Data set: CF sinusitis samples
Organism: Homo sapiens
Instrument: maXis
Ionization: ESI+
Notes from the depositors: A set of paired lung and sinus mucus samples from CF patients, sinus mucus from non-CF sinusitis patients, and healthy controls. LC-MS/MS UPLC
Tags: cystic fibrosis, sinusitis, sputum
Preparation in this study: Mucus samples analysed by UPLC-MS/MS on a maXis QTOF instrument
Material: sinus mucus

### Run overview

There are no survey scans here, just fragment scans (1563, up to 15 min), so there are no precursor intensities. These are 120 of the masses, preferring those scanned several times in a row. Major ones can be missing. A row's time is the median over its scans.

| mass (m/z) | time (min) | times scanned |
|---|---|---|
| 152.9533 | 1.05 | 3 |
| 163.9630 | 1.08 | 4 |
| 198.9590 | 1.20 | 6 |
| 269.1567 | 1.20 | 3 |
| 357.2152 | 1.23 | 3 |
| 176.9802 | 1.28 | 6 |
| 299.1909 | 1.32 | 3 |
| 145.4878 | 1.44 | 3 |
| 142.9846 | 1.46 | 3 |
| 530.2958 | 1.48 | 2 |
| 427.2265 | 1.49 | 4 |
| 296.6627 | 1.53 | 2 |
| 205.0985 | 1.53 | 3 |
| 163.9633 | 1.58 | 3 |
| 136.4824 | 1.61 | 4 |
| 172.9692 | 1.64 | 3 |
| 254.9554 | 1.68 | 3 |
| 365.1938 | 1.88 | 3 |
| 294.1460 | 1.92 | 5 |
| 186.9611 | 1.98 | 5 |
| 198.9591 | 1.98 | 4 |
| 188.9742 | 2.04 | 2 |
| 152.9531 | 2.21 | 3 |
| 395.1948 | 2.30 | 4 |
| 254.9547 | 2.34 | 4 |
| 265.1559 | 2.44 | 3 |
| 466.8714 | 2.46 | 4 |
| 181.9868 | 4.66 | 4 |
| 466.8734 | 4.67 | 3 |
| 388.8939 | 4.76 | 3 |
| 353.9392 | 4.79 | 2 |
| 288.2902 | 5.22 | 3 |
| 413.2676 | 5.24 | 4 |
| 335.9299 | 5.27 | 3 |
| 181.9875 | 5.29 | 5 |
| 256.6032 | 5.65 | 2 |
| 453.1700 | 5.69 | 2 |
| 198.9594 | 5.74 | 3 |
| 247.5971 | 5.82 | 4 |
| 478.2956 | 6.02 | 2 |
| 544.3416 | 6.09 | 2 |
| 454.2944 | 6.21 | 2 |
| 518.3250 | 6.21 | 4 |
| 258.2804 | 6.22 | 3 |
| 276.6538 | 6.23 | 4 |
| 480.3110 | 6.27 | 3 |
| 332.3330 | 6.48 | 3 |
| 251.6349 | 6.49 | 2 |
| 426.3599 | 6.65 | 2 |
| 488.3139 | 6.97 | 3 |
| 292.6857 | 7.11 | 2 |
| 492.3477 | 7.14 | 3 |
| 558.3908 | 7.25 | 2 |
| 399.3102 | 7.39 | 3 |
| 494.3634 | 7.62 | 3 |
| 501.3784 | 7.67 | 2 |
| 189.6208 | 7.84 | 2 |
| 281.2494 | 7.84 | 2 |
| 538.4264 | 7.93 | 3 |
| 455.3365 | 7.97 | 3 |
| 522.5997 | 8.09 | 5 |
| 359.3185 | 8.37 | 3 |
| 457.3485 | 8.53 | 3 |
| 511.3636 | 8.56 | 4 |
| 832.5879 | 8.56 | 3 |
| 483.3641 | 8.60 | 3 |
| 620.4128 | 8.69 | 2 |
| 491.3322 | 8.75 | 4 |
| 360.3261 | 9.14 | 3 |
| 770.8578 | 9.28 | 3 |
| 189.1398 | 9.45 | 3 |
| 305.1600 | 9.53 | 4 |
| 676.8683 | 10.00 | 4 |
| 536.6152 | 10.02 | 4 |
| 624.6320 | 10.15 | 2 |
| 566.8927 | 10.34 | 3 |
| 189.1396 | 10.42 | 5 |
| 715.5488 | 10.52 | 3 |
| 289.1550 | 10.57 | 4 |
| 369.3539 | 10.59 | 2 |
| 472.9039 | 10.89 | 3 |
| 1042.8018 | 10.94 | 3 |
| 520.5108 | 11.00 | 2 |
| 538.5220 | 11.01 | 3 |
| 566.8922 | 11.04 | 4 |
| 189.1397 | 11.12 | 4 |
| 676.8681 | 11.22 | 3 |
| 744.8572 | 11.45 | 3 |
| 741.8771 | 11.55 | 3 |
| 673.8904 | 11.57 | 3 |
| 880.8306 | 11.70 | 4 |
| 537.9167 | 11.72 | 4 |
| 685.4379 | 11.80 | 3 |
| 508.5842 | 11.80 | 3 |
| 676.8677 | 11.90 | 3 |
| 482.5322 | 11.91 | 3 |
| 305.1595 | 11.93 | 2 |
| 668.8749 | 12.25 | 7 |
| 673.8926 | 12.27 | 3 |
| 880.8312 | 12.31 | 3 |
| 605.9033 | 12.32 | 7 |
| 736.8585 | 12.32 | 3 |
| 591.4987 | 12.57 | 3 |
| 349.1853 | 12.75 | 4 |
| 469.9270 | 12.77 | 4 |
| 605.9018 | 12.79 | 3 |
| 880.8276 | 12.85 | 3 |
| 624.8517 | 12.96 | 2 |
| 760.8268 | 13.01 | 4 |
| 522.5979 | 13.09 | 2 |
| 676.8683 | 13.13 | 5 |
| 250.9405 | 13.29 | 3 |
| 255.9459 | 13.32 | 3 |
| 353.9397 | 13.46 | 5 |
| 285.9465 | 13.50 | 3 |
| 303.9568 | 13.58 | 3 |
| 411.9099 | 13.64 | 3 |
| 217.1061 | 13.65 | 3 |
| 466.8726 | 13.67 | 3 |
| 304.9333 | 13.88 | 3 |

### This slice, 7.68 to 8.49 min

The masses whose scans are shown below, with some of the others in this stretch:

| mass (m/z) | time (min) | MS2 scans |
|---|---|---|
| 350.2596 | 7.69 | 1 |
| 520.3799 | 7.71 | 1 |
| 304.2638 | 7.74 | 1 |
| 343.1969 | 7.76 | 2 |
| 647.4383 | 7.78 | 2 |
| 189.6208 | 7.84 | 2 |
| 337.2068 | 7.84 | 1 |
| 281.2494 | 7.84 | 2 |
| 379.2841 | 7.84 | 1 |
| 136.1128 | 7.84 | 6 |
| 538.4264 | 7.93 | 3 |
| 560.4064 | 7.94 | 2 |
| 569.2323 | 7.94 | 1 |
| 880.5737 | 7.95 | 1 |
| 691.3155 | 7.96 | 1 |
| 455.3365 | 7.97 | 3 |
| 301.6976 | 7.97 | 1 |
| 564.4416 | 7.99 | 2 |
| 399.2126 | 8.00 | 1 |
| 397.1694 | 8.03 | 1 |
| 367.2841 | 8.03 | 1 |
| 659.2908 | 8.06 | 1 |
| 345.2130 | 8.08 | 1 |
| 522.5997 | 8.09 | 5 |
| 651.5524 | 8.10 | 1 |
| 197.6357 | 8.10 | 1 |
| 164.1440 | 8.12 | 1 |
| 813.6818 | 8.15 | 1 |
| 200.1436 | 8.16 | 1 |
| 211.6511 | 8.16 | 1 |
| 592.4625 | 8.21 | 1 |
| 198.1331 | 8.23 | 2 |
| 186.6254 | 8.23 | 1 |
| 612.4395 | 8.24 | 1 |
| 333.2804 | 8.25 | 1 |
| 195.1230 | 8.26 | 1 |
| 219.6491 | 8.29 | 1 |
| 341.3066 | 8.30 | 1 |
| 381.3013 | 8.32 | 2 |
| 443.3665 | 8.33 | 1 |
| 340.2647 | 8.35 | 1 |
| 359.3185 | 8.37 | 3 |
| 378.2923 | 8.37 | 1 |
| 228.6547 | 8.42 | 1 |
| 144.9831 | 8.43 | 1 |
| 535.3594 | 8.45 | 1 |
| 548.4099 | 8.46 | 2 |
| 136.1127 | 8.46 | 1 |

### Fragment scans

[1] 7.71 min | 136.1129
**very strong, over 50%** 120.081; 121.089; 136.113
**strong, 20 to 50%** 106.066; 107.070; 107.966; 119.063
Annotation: The ion is C9H14N+. Confidence 1.00.
Fragment ions: 106.066: C7H8N+ | 120.081: C8H10N+ | 121.089: C8H11N+• | 136.113: C9H14N+ (precursor)

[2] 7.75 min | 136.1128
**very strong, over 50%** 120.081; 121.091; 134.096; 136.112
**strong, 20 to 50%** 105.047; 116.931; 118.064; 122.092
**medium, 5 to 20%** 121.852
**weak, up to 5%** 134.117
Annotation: The ion is C9H14N+. This scan alone may not settle the call. Some main peaks are unassigned, so the spectrum may be mixed.

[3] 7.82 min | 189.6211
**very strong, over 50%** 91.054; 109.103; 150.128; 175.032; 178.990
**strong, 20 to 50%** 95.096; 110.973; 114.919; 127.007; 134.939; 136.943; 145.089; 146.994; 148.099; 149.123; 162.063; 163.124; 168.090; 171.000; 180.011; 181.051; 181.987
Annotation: No formula scored well. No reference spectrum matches.

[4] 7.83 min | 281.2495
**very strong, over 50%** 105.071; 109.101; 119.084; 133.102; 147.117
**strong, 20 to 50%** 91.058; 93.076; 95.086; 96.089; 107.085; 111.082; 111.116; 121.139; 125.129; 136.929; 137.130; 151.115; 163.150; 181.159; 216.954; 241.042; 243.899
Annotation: The ion is C18H33O2+. Some main peaks are unassigned, so the spectrum may be mixed.

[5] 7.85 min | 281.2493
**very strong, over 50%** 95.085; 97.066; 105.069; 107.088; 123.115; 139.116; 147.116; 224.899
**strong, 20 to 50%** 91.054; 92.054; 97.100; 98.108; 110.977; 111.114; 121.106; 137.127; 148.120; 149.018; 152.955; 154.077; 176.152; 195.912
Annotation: The ion is C18H33O2+. Some main peaks are unassigned, so the spectrum may be mixed.

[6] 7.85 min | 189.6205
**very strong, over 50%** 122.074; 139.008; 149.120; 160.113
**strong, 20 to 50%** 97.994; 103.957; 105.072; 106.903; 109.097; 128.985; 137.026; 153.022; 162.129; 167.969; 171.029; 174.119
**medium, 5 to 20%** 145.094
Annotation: No formula scored well. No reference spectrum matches.

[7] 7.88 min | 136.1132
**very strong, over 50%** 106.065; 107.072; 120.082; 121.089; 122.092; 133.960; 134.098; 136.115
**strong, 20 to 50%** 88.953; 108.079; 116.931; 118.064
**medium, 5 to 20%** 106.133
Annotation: No formula scored well. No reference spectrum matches.

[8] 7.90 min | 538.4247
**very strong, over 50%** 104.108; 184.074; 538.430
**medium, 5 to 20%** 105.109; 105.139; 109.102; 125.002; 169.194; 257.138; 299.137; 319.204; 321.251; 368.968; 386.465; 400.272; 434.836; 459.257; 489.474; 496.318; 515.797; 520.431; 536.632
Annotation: No formula scored well. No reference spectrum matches.

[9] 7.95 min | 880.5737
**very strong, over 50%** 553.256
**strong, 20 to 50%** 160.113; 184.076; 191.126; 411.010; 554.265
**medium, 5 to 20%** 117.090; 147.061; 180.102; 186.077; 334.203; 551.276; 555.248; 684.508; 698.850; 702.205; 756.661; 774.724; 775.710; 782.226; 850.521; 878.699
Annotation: Ion formula probably C48H83NO11P+. This scan alone may not settle the call.

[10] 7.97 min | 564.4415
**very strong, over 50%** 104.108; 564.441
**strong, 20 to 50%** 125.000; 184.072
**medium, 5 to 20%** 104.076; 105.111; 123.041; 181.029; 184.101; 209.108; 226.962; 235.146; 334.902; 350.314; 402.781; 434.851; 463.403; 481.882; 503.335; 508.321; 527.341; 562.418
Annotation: Probably LPC O-22:1, C30H62NO6P, as [M+H]+. Confidence 0.75.
Fragment ions: 104.108: C5H14NO+ | 125.000: C2H6O4P+ | 235.146: C11H24O3P+ | 564.441: C30H63NO6P+ (precursor)

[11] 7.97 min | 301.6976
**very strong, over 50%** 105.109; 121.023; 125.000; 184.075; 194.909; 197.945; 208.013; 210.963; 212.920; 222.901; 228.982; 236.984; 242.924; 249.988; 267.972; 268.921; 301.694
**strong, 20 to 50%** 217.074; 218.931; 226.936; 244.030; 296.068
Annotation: Likely inorganic or metal-containing ion. Confidence 0.65.

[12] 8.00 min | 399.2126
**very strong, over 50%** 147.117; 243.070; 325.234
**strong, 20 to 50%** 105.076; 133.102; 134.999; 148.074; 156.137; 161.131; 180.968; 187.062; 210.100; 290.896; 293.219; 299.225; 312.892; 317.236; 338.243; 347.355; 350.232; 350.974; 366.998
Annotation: No formula scored well. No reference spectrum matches.

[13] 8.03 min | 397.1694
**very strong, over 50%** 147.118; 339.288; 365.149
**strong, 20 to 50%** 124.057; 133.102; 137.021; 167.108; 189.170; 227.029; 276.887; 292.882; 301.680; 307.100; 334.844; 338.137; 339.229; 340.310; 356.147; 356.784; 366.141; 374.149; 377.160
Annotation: No formula scored well. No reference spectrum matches.

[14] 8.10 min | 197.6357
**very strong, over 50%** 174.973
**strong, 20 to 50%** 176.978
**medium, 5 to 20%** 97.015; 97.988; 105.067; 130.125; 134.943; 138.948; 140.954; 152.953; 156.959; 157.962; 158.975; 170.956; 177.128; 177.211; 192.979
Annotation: Likely inorganic or metal-containing ion. Confidence 0.65.

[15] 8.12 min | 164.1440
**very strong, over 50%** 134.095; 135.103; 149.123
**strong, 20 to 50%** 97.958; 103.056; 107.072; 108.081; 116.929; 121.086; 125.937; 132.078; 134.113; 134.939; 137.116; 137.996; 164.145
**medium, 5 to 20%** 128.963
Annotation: C11H18N+; most likely C11H17N as [M+H]+. No structure assigned. Some main peaks are unassigned, so the spectrum may be mixed.

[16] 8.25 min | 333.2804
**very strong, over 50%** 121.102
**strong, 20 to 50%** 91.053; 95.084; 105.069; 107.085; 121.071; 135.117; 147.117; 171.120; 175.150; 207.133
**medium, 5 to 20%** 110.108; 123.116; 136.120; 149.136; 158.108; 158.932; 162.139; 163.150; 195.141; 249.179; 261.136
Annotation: The ion is C22H37O2+. Some main peaks are unassigned, so the spectrum may be mixed.

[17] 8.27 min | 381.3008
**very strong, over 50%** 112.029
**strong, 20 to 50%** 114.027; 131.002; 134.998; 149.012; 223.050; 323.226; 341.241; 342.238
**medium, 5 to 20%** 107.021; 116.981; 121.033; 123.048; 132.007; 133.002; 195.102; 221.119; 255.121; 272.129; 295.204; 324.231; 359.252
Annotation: The ion is C21H42NaO4+. This ion alone may not settle the call. Some main peaks are unassigned, so the spectrum may be mixed.

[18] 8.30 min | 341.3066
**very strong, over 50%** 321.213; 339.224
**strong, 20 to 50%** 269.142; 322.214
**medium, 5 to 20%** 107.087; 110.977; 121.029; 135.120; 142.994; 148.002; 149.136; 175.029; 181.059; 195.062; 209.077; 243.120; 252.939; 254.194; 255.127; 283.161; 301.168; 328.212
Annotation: Ion formula probably C21H41O3+. This scan alone may not settle the call. Some main peaks are unassigned, so the spectrum may be mixed.

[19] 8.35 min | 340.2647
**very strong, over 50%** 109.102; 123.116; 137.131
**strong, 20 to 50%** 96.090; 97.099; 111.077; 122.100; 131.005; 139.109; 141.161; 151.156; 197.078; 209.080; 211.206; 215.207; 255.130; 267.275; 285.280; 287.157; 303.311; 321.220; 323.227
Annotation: No formula scored well. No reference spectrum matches.

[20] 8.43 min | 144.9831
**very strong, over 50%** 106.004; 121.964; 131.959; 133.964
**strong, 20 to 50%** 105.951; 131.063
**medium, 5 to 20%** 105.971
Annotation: Likely inorganic or metal-containing ion. Confidence 0.65.

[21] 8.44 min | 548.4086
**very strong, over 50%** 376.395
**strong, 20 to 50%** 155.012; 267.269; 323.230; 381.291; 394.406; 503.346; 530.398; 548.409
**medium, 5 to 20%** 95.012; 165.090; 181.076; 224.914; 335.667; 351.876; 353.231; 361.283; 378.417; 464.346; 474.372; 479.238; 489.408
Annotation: Neutral losses: H2O to 530.398. Formula candidates: C31H54N3O5+ 0.21. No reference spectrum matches.

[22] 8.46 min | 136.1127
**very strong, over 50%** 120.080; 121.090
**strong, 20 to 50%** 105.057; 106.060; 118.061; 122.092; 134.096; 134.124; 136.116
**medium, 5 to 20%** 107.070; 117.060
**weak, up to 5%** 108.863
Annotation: The ion is C9H14N+. This scan alone may not settle the call.

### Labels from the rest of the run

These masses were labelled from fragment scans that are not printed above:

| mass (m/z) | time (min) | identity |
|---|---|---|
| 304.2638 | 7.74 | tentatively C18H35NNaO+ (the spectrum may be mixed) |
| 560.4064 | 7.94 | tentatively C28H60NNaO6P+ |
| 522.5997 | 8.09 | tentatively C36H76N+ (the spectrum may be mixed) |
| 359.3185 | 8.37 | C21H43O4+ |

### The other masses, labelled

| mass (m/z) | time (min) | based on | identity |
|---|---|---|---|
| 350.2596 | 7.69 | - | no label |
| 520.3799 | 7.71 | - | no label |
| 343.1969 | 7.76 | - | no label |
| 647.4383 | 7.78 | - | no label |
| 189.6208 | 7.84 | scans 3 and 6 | no label |
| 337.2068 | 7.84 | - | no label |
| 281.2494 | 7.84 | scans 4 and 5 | probably C18H33O2+ (the spectrum may be mixed) |
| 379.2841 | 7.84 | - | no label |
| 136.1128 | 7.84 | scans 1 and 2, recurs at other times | C9H14N+ (perhaps background, or a peak's tail) |
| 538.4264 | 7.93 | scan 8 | no label |
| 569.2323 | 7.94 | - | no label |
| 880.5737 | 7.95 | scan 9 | tentatively C48H83NO11P+ |
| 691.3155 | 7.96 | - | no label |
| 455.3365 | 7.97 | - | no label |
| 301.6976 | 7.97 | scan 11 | probably an inorganic or metal-containing ion |
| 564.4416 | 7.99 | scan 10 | likely LPC O-22:1, C30H62NO6P [M+H]+ |
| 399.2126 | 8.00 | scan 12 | no label |
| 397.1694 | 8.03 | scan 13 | no label |
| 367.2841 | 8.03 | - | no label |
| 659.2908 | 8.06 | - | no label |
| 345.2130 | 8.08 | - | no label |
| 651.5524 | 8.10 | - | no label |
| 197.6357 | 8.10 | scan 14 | probably an inorganic or metal-containing ion |
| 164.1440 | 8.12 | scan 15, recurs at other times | probably C11H17N [M+H]+ (the spectrum may be mixed) (perhaps background, or a peak's tail) |
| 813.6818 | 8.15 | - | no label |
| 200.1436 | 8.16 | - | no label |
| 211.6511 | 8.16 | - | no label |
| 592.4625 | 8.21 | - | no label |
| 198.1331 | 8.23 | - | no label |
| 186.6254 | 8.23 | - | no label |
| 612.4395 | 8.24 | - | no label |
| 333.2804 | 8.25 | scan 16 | probably C22H37O2+ (the spectrum may be mixed) |
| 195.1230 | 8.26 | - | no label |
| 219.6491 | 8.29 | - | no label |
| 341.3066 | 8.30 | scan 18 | tentatively C21H41O3+ (the spectrum may be mixed) |
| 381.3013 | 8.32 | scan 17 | probably C21H42NaO4+ (the spectrum may be mixed) |
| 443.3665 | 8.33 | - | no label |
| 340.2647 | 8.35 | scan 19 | no label |
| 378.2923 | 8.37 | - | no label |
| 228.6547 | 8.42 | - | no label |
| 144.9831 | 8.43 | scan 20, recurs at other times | probably an inorganic or metal-containing ion (perhaps background, or a peak's tail) |
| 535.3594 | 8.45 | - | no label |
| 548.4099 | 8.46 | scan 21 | no label |
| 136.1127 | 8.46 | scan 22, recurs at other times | probably C9H14N+ (perhaps background, or a peak's tail) |